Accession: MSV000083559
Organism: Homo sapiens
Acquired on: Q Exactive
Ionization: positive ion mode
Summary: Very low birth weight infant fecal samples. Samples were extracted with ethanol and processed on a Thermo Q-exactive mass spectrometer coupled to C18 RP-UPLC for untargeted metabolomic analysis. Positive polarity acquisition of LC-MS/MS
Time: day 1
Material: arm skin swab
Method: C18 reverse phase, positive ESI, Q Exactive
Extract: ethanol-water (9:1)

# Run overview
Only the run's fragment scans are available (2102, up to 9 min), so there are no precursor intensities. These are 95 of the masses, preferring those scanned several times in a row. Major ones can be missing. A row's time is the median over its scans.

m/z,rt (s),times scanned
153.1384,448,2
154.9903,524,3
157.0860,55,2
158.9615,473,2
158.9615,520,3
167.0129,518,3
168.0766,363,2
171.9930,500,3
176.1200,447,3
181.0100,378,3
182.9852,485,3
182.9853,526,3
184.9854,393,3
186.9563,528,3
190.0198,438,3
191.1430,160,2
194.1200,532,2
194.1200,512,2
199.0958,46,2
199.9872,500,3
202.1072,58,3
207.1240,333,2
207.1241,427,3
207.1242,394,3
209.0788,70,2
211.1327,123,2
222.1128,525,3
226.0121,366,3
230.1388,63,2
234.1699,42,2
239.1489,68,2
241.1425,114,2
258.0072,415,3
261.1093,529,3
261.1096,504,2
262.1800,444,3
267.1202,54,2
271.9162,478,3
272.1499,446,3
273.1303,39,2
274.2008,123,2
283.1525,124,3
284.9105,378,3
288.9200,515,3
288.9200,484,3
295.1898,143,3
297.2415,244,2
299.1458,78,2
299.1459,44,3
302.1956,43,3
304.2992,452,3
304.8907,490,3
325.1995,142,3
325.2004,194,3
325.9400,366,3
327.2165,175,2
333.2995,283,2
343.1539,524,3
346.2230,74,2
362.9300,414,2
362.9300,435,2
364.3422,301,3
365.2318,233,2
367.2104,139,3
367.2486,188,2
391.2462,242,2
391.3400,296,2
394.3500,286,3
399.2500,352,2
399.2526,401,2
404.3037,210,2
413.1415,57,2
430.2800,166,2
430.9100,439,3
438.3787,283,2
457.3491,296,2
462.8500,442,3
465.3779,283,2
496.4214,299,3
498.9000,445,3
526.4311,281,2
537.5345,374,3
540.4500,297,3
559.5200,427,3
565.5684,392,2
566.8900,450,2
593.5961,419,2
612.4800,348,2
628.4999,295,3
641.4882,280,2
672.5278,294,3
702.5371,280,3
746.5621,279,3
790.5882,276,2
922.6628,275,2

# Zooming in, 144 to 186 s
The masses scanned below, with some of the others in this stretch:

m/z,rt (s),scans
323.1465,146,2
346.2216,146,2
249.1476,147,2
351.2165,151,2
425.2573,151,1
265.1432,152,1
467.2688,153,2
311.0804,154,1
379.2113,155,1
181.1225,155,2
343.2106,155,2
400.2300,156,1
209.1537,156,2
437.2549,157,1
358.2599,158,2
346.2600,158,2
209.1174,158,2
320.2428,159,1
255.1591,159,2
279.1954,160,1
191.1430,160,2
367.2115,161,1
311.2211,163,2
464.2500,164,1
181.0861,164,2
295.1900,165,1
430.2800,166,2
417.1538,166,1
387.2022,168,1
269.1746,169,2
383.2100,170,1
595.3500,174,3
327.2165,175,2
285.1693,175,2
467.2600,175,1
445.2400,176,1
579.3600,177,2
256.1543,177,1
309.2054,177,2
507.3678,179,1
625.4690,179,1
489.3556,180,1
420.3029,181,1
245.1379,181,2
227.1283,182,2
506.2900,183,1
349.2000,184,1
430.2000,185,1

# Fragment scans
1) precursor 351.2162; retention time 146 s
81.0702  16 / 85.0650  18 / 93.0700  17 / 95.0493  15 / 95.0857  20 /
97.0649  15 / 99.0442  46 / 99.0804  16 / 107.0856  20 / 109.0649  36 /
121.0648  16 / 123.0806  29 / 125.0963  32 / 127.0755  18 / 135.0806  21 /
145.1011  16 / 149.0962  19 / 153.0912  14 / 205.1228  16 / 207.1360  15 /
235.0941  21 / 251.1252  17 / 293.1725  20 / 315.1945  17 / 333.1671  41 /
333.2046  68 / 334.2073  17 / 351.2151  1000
C18H32NaO5+; most likely C18H32O5 as [M+Na]+. No structure assigned. A better scan would help confirm this. Confidence 0.89.
Candidates for C18H32O5 [M+Na]+, with the chance of each: 12-(5-ethyloxolan-2-yl)-7,12-dihydroxydodec-9-enoic acid, CCC1CCC(C(O)CC=CCC(O)CCCCCC(=O)O)O1 (11%); CCC(O)C1CC(O)C(CC=CCCCCCCCC(=O)O)O1 (4%); none of these (85%)
Annotated peaks: 351.2151 precursor; 333.2046 C18H30NaO4+ (loss of H2O); 293.1725 C15H26NaO4+ (loss of C3H6O); 251.1252 C12H20NaO4+ (loss of C6H12O); 235.0941 C11H16NaO4+ (loss of C7H16O); 207.1360 C11H20NaO2+ (loss of C7H12O3); 153.0912 C9H13O2+ (loss of C9H19NaO3); 149.0962 C10H13O+; 145.1011 C11H13+; 135.0806 C9H11O+; 127.0755 C7H11O2+; 121.0648 C8H9O+; 109.0649 C7H9O+; 107.0856 C8H11+; 99.0804 C6H11O+; 99.0442 C5H7O2+; 97.0649 C6H9O+; 95.0857 C7H11+; 95.0493 C6H7O+; 93.0700 C7H9+; 85.0650 C5H9O+; 81.0702 C6H9+

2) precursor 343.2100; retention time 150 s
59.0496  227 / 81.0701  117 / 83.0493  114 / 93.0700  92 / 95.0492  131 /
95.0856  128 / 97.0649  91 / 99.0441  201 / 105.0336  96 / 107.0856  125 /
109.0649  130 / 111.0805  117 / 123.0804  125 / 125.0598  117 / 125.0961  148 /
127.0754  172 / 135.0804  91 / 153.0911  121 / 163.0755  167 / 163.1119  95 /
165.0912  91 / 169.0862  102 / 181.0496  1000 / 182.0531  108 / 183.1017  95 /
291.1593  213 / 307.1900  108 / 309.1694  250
C18H31O6+; most likely C18H30O6 as [M+H]+. No structure assigned. A better scan would help confirm this. Confidence 0.76.
Annotated peaks: 309.1694 C17H25O5+; 307.1900 C18H27O4+ (loss of 2 H2O); 291.1593 C17H23O4+; 183.1017 C10H15O3+ (loss of C8H16O3); 181.0496 C9H9O4+; 169.0862 C9H13O3+ (loss of C9H18O3); 165.0912 C10H13O2+ (loss of C8H18O4); 163.1119 C11H15O+ (loss of C7H16O5); 163.0755 C10H11O2+; 153.0911 C9H13O2+ (loss of C9H18O4); 135.0804 C9H11O+; 127.0754 C7H11O2+; 125.0598 C7H9O2+; 111.0805 C7H11O+; 109.0649 C7H9O+; 107.0856 C8H11+; 105.0336 C7H5O+; 99.0441 C5H7O2+; 97.0649 C6H9O+; 95.0856 C7H11+; 95.0492 C6H7O+; 93.0700 C7H9+; 83.0493 C5H7O+; 81.0701 C6H9+; 59.0496 C3H7O+

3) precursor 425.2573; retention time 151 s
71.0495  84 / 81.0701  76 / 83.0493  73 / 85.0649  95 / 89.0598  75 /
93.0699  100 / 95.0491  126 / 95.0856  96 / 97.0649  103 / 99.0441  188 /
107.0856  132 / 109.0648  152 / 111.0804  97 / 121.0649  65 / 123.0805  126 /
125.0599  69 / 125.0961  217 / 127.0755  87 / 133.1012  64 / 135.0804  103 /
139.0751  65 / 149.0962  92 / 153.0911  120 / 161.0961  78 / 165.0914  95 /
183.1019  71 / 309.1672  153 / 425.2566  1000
Low-mass fragments fit 133.1012 C10H13+, 107.0856 C8H11+, 95.0856 C7H11+, 93.0699 C7H9+, 89.0598 C4H9O2+, 81.0701 C6H9+. Possible markers: 89.0598 (polyethylene glycol unit).

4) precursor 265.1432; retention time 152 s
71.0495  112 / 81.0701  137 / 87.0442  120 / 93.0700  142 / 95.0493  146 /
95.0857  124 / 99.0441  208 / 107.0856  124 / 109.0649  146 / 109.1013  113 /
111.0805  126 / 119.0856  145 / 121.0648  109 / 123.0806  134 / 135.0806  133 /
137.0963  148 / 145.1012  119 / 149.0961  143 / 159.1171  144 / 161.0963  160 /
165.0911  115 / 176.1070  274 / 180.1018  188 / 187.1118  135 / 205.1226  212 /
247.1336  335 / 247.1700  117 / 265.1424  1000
Composition C15H21O4+; not identified further. A better scan would help confirm this. Confidence 0.97.
Annotated peaks: 265.1424 precursor; 247.1336 C15H19O3+ (loss of H2O); 205.1226 C13H17O2+ (loss of C2H4O2); 187.1118 C13H15O+ (loss of C2H6O3); 165.0911 C10H13O2+ (loss of C5H8O2); 161.0963 C11H13O+ (loss of C4H8O3); 159.1171 C12H15+ (loss of C3H6O4); 149.0961 C10H13O+ (loss of C5H8O3); 145.1012 C11H13+ (loss of C4H8O4); 137.0963 C9H13O+ (loss of C6H8O3); 135.0806 C9H11O+ (loss of C6H10O3); 121.0648 C8H9O+ (loss of C7H12O3); 119.0856 C9H11+ (loss of C6H10O4); 111.0805 C7H11O+ (loss of C8H10O3); 109.1013 C8H13+ (loss of C7H8O4); 109.0649 C7H9O+ (loss of C8H12O3); 107.0856 C8H11+ (loss of C7H10O4); 99.0441 C5H7O2+ (loss of C10H14O2); 95.0857 C7H11+ (loss of C8H10O4); 95.0493 C6H7O+ (loss of C9H14O3); 93.0700 C7H9+ (loss of C8H12O4); 87.0442 C4H7O2+ (loss of C11H14O2); 81.0701 C6H9+ (loss of C9H12O4); 71.0495 C4H7O+ (loss of C11H14O3)

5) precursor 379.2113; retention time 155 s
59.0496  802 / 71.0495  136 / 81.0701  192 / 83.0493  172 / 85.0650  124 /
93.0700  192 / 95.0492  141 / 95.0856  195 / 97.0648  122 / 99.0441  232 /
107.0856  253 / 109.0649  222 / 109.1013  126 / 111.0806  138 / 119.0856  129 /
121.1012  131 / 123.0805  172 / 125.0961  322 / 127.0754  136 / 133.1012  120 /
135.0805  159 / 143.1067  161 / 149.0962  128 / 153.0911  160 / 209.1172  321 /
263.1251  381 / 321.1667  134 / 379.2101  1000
Low-mass fragments fit 133.1012 C10H13+, 119.0856 C9H11+, 109.1013 C8H13+, 107.0856 C8H11+, 95.0856 C7H11+, 93.0700 C7H9+, 81.0701 C6H9+, 59.0496 C3H7O+.

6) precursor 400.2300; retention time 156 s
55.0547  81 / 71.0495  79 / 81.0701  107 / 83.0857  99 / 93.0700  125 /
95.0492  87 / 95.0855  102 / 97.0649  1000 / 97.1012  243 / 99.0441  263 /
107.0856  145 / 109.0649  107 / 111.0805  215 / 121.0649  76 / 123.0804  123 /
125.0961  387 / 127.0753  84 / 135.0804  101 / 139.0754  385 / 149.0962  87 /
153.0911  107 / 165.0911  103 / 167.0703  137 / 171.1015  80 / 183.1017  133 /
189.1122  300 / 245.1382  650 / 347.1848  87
Low-mass fragments fit 107.0856 C8H11+, 97.1012 C7H13+, 95.0855 C7H11+, 93.0700 C7H9+, 83.0857 C6H11+, 81.0701 C6H9+, 55.0547 C4H7+. Tentative formulas, best first: C20H34NO7+, score 0.24.

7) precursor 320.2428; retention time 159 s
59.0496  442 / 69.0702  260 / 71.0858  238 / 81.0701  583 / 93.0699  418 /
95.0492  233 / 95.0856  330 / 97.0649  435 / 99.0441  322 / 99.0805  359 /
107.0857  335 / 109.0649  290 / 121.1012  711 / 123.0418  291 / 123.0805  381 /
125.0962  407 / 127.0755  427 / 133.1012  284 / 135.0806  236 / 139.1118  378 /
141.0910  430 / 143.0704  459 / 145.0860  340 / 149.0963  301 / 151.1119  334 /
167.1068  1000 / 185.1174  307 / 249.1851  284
A weak lead: FA 16:1;O3, C16H30O5, [M+NH4]+. Confidence 0.74.
Annotated peaks: 249.1851 C16H25O2+; 167.1068 C10H15O2+; 151.1119 C10H15O+; 149.0963 C10H13O+; 145.0860 C7H13O3+ (loss of C9H21NO2); 143.0704 C7H11O3+; 141.0910 C8H13O2+; 139.1118 C9H15O+; 135.0806 C9H11O+; 133.1012 C10H13+; 127.0755 C7H11O2+; 109.0649 C7H9O+; 107.0857 C8H11+; 99.0805 C6H11O+; 99.0441 C5H7O2+; 97.0649 C6H9O+; 95.0856 C7H11+; 95.0492 C6H7O+; 93.0699 C7H9+; 81.0701 C6H9+; 71.0858 C5H11+; 69.0702 C5H9+; 59.0496 C3H7O+

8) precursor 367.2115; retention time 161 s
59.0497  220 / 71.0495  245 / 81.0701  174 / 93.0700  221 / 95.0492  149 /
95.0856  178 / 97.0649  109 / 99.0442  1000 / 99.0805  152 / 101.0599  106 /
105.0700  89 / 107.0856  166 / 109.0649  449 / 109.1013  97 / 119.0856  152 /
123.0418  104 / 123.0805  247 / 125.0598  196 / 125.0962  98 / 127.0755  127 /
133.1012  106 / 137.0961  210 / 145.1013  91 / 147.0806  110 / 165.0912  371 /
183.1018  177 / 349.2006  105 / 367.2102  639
Tentative composition C18H32NaO6+. Confidence 0.56.
Annotated peaks: 367.2102 precursor; 349.2006 C18H30NaO5+ (loss of H2O); 183.1018 C10H15O3+ (loss of C8H17NaO3); 165.0912 C10H13O2+; 147.0806 C10H11O+; 145.1013 C11H13+; 137.0961 C9H13O+; 133.1012 C10H13+; 127.0755 C7H11O2+; 125.0598 C7H9O2+; 123.0418 C5H8NaO2+; 119.0856 C9H11+; 109.1013 C8H13+; 109.0649 C7H9O+; 107.0856 C8H11+; 105.0700 C8H9+; 101.0599 C5H9O2+; 99.0805 C6H11O+; 99.0442 C5H7O2+; 97.0649 C6H9O+; 95.0856 C7H11+; 95.0492 C6H7O+; 93.0700 C7H9+; 81.0701 C6H9+; 71.0495 C4H7O+; 59.0497 C3H7O+

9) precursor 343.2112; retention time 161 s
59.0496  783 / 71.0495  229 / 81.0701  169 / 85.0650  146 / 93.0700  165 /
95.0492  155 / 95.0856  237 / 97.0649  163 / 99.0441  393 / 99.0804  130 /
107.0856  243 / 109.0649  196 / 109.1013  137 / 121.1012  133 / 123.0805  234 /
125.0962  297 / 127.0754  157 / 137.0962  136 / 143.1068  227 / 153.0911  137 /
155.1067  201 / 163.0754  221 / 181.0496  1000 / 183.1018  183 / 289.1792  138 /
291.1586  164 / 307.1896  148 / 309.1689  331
C18H31O6+; most likely C18H30O6 as [M+H]+. No structure assigned. Confidence 0.79.
Annotated peaks: 309.1689 C17H25O5+; 307.1896 C18H27O4+ (loss of 2 H2O); 291.1586 C17H23O4+; 289.1792 C18H25O3+ (loss of 3 H2O); 183.1018 C10H15O3+ (loss of C8H16O3); 181.0496 C9H9O4+; 163.0754 C10H11O2+; 155.1067 C9H15O2+ (loss of C9H16O4); 153.0911 C9H13O2+ (loss of C9H18O4); 143.1068 C8H15O2+; 137.0962 C9H13O+; 127.0754 C7H11O2+; 109.1013 C8H13+; 109.0649 C7H9O+; 107.0856 C8H11+; 99.0804 C6H11O+; 99.0441 C5H7O2+; 97.0649 C6H9O+; 95.0856 C7H11+; 95.0492 C6H7O+; 93.0700 C7H9+; 85.0650 C5H9O+; 81.0701 C6H9+; 71.0495 C4H7O+; 59.0496 C3H7O+

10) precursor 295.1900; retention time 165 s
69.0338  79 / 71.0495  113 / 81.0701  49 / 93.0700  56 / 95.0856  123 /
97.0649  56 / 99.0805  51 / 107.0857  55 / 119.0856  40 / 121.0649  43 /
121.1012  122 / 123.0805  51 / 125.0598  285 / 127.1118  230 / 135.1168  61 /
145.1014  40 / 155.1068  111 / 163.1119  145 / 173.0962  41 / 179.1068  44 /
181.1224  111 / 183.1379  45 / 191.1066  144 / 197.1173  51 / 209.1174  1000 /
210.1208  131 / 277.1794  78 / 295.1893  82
C17H27O4+; most likely C17H26O4 as [M+H]+. No structure assigned. Confidence 0.87.
Annotated peaks: 295.1893 precursor; 277.1794 C17H25O3+ (loss of H2O); 209.1174 C12H17O3+ (loss of C5H10O); 197.1173 C11H17O3+ (loss of C6H10O); 191.1066 C12H15O2+ (loss of C5H12O2); 183.1379 C11H19O2+ (loss of C6H8O2); 181.1224 C11H17O2+ (loss of C6H10O2); 179.1068 C11H15O2+ (loss of C6H12O2); 163.1119 C11H15O+ (loss of C6H12O3); 155.1068 C9H15O2+ (loss of C8H12O2); 145.1014 C11H13+ (loss of C6H14O4); 135.1168 C10H15+ (loss of C7H12O4); 127.1118 C8H15O+ (loss of C9H12O3); 125.0598 C7H9O2+ (loss of C10H18O2); 121.0649 C8H9O+ (loss of C9H18O3); 119.0856 C9H11+ (loss of C8H16O4); 107.0857 C8H11+ (loss of C9H16O4); 99.0805 C6H11O+ (loss of C11H16O3); 97.0649 C6H9O+ (loss of C11H18O3); 95.0856 C7H11+; 93.0700 C7H9+; 81.0701 C6H9+; 71.0495 C4H7O+; 69.0338 C4H5O+

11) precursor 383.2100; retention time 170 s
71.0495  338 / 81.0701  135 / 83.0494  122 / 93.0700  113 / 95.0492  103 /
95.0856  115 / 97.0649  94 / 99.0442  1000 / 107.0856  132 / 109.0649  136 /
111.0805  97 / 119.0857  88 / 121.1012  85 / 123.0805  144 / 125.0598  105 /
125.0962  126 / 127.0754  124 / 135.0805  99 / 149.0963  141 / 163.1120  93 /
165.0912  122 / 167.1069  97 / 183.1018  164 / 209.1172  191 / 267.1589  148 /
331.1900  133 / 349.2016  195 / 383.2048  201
Low-mass fragments fit 119.0857 C9H11+, 107.0856 C8H11+, 95.0856 C7H11+, 93.0700 C7H9+, 81.0701 C6H9+.

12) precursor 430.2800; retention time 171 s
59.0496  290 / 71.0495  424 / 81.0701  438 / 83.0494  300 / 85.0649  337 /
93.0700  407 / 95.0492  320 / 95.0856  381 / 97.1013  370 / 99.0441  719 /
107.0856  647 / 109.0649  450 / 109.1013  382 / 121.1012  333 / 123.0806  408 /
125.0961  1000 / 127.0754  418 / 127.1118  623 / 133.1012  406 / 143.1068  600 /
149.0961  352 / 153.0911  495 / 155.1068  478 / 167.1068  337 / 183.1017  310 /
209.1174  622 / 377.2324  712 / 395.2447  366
C22H40NO7+; most likely C22H36O7 as [M+NH4]+. No structure assigned. Confidence 0.87.
Annotated peaks: 395.2447 C22H35O6+ (loss of H2O + NH3); 377.2324 C22H33O5+ (loss of 2 H2O + NH3); 209.1174 C12H17O3+; 183.1017 C10H15O3+; 167.1068 C10H15O2+; 155.1068 C9H15O2+; 153.0911 C9H13O2+; 149.0961 C10H13O+; 143.1068 C8H15O2+; 133.1012 C10H13+; 127.1118 C8H15O+; 127.0754 C7H11O2+; 109.1013 C8H13+; 109.0649 C7H9O+; 107.0856 C8H11+; 99.0441 C5H7O2+; 97.1013 C7H13+; 95.0856 C7H11+; 95.0492 C6H7O+; 93.0700 C7H9+; 85.0649 C5H9O+; 83.0494 C5H7O+; 81.0701 C6H9+; 71.0495 C4H7O+; 59.0496 C3H7O+

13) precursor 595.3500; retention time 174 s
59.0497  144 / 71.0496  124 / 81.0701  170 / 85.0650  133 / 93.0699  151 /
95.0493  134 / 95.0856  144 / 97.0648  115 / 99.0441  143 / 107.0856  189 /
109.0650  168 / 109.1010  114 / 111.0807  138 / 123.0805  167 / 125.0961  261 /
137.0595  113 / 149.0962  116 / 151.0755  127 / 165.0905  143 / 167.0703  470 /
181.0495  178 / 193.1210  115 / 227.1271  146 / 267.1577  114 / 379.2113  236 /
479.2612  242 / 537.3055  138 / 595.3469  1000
Low-mass fragments fit 109.1010 C8H13+, 107.0856 C8H11+, 95.0856 C7H11+, 93.0699 C7H9+, 81.0701 C6H9+, 71.0496 C4H7O+, 59.0497 C3H7O+. Tentative formulas, best first: C32H51O10+, score 0.15.

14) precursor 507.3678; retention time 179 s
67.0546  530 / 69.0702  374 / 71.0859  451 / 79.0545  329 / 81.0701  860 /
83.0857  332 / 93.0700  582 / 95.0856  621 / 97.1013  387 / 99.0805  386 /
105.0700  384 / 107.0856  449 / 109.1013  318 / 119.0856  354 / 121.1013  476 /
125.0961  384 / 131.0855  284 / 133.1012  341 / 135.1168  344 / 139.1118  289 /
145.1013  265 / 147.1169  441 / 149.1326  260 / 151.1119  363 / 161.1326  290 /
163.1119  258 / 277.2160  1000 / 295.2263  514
Composition C30H51O6+; not identified further. Confidence 0.98.
Annotated peaks: 295.2263 C18H31O3+; 277.2160 C18H29O2+; 163.1119 C11H15O+; 161.1326 C12H17+; 151.1119 C10H15O+; 149.1326 C11H17+; 147.1169 C11H15+; 145.1013 C11H13+; 139.1118 C9H15O+; 135.1168 C10H15+; 133.1012 C10H13+; 131.0855 C10H11+; 119.0856 C9H11+; 109.1013 C8H13+; 107.0856 C8H11+; 105.0700 C8H9+; 99.0805 C6H11O+; 97.1013 C7H13+; 95.0856 C7H11+; 93.0700 C7H9+; 83.0857 C6H11+; 81.0701 C6H9+; 79.0545 C6H7+; 71.0859 C5H11+; 69.0702 C5H9+; 67.0546 C5H7+

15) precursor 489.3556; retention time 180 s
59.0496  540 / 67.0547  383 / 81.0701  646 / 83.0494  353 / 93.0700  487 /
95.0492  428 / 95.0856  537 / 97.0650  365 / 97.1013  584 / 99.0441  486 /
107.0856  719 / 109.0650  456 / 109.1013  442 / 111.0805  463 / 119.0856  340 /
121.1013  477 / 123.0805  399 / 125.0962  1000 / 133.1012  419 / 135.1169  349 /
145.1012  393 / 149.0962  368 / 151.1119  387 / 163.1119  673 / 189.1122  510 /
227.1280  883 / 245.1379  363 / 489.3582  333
Composition C30H49O5+; not identified further. Confidence 1.00.
Annotated peaks: 489.3582 precursor; 245.1379 C12H21O5+; 227.1280 C12H19O4+; 189.1122 C9H17O4+; 163.1119 C11H15O+; 151.1119 C10H15O+; 149.0962 C10H13O+; 145.1012 C11H13+; 135.1169 C10H15+; 133.1012 C10H13+; 119.0856 C9H11+; 111.0805 C7H11O+; 109.1013 C8H13+; 109.0650 C7H9O+; 107.0856 C8H11+; 99.0441 C5H7O2+; 97.1013 C7H13+; 97.0650 C6H9O+; 95.0856 C7H11+; 95.0492 C6H7O+; 93.0700 C7H9+; 83.0494 C5H7O+; 81.0701 C6H9+; 67.0547 C5H7+; 59.0496 C3H7O+

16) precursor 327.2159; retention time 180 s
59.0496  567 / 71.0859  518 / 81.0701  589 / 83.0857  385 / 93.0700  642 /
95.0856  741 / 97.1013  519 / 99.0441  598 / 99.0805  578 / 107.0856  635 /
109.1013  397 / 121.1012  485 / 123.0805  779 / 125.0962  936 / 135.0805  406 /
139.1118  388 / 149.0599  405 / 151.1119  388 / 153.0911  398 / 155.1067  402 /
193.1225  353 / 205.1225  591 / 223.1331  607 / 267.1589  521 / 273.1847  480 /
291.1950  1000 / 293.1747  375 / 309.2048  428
Composition C18H31O5+; not identified further. Confidence 1.00.
Annotated peaks: 309.2048 C18H29O4+ (loss of H2O); 293.1747 C17H25O4+; 291.1950 C18H27O3+ (loss of 2 H2O); 273.1847 C18H25O2+ (loss of 3 H2O); 267.1589 C15H23O4+ (loss of C3H8O); 223.1331 C13H19O3+ (loss of C5H12O2); 193.1225 C12H17O2+ (loss of C6H14O3); 155.1067 C9H15O2+ (loss of C9H16O3); 153.0911 C9H13O2+ (loss of C9H18O3); 151.1119 C10H15O+ (loss of C8H16O4); 149.0599 C9H9O2+; 139.1118 C9H15O+ (loss of C9H16O4); 135.0805 C9H11O+ (loss of C9H20O4); 109.1013 C8H13+; 107.0856 C8H11+; 99.0805 C6H11O+; 99.0441 C5H7O2+; 97.1013 C7H13+; 95.0856 C7H11+; 93.0700 C7H9+; 83.0857 C6H11+; 81.0701 C6H9+; 71.0859 C5H11+; 59.0496 C3H7O+

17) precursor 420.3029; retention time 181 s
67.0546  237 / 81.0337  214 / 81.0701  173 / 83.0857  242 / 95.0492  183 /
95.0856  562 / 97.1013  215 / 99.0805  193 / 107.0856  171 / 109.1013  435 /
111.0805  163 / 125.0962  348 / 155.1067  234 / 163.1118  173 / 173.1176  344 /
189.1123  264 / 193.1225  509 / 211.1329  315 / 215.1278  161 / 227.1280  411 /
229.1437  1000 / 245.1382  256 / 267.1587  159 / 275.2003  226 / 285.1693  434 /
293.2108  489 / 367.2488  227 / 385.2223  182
Low-mass fragments fit 109.1013 C8H13+, 107.0856 C8H11+, 97.1013 C7H13+, 95.0856 C7H11+, 83.0857 C6H11+, 81.0701 C6H9+, 67.0546 C5H7+.

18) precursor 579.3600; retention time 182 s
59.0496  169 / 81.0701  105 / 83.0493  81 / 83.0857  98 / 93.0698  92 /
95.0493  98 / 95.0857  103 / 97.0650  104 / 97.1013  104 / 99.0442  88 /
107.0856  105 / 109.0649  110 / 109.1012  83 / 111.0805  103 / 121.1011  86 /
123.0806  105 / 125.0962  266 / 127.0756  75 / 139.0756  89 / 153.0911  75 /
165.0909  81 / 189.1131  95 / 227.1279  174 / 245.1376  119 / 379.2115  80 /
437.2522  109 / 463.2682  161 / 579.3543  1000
Low-mass fragments fit 109.1012 C8H13+, 107.0856 C8H11+, 97.1013 C7H13+, 95.0857 C7H11+, 93.0698 C7H9+, 83.0857 C6H11+, 81.0701 C6H9+, 59.0496 C3H7O+.

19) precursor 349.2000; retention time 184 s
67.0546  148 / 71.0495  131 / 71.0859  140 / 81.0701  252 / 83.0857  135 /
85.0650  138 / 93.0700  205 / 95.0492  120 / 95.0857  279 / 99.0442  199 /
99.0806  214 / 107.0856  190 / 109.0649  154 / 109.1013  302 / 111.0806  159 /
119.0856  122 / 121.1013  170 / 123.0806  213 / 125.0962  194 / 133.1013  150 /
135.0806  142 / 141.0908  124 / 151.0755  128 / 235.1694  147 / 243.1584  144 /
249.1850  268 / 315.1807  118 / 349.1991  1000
Tentative composition C18H30NaO5+. This ion alone may not settle the call. Confidence 0.83.
Annotated peaks: 349.1991 precursor; 249.1850 C16H25O2+ (loss of C2H5NaO3); 235.1694 C15H23O2+ (loss of C3H7NaO3); 151.0755 C9H11O2+ (loss of C9H19NaO3); 141.0908 C8H13O2+; 135.0806 C9H11O+; 133.1013 C10H13+; 119.0856 C9H11+; 111.0806 C7H11O+; 109.1013 C8H13+; 109.0649 C7H9O+; 107.0856 C8H11+; 99.0806 C6H11O+; 99.0442 C5H7O2+; 95.0857 C7H11+; 95.0492 C6H7O+; 93.0700 C7H9+; 85.0650 C5H9O+; 83.0857 C6H11+; 81.0701 C6H9+; 71.0859 C5H11+; 71.0495 C4H7O+; 67.0546 C5H7+

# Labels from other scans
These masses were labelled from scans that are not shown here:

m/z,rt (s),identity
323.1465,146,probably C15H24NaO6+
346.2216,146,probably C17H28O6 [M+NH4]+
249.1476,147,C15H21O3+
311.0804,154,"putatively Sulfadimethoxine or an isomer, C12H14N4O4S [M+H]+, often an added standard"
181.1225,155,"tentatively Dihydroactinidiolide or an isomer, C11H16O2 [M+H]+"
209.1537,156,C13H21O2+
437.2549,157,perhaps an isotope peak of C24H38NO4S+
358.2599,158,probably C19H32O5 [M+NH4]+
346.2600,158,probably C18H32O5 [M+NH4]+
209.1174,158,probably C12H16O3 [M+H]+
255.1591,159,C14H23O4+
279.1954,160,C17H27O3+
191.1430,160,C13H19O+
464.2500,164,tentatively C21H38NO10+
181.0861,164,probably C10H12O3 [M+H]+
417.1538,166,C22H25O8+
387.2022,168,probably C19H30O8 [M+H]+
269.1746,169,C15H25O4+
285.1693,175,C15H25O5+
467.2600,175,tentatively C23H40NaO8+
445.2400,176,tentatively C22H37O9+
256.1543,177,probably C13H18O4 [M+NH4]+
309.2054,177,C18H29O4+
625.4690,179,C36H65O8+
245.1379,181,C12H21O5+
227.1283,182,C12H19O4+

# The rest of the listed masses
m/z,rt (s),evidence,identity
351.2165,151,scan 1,probably C18H32O5 [M+Na]+
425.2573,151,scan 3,unlabelled
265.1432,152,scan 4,probably C15H21O4+
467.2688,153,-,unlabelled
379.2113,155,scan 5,unlabelled
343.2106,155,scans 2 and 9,probably C18H30O6 [M+H]+
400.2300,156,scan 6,unlabelled
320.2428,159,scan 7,"tentatively FA 16:1;O3, C16H30O5 [M+NH4]+"
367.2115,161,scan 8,tentatively C18H32NaO6+
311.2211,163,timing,probably [M+H-H2O]+ of the molecule that gives 346.2600 (C18H32O5)
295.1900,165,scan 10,probably C17H26O4 [M+H]+
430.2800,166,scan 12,probably C22H36O7 [M+NH4]+
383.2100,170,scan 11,unlabelled
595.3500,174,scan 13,unlabelled
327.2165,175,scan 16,C18H31O5+
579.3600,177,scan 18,unlabelled
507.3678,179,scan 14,C30H51O6+
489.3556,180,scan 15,C30H49O5+
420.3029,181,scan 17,unlabelled
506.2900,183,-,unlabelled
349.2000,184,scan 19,tentatively C18H30NaO5+
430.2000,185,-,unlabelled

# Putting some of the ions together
- At 158 s, 2 masses probably come from one molecule, C18H32O5: 346.2600 [M+NH4]+ and 311.2211 [M+H-H2O]+.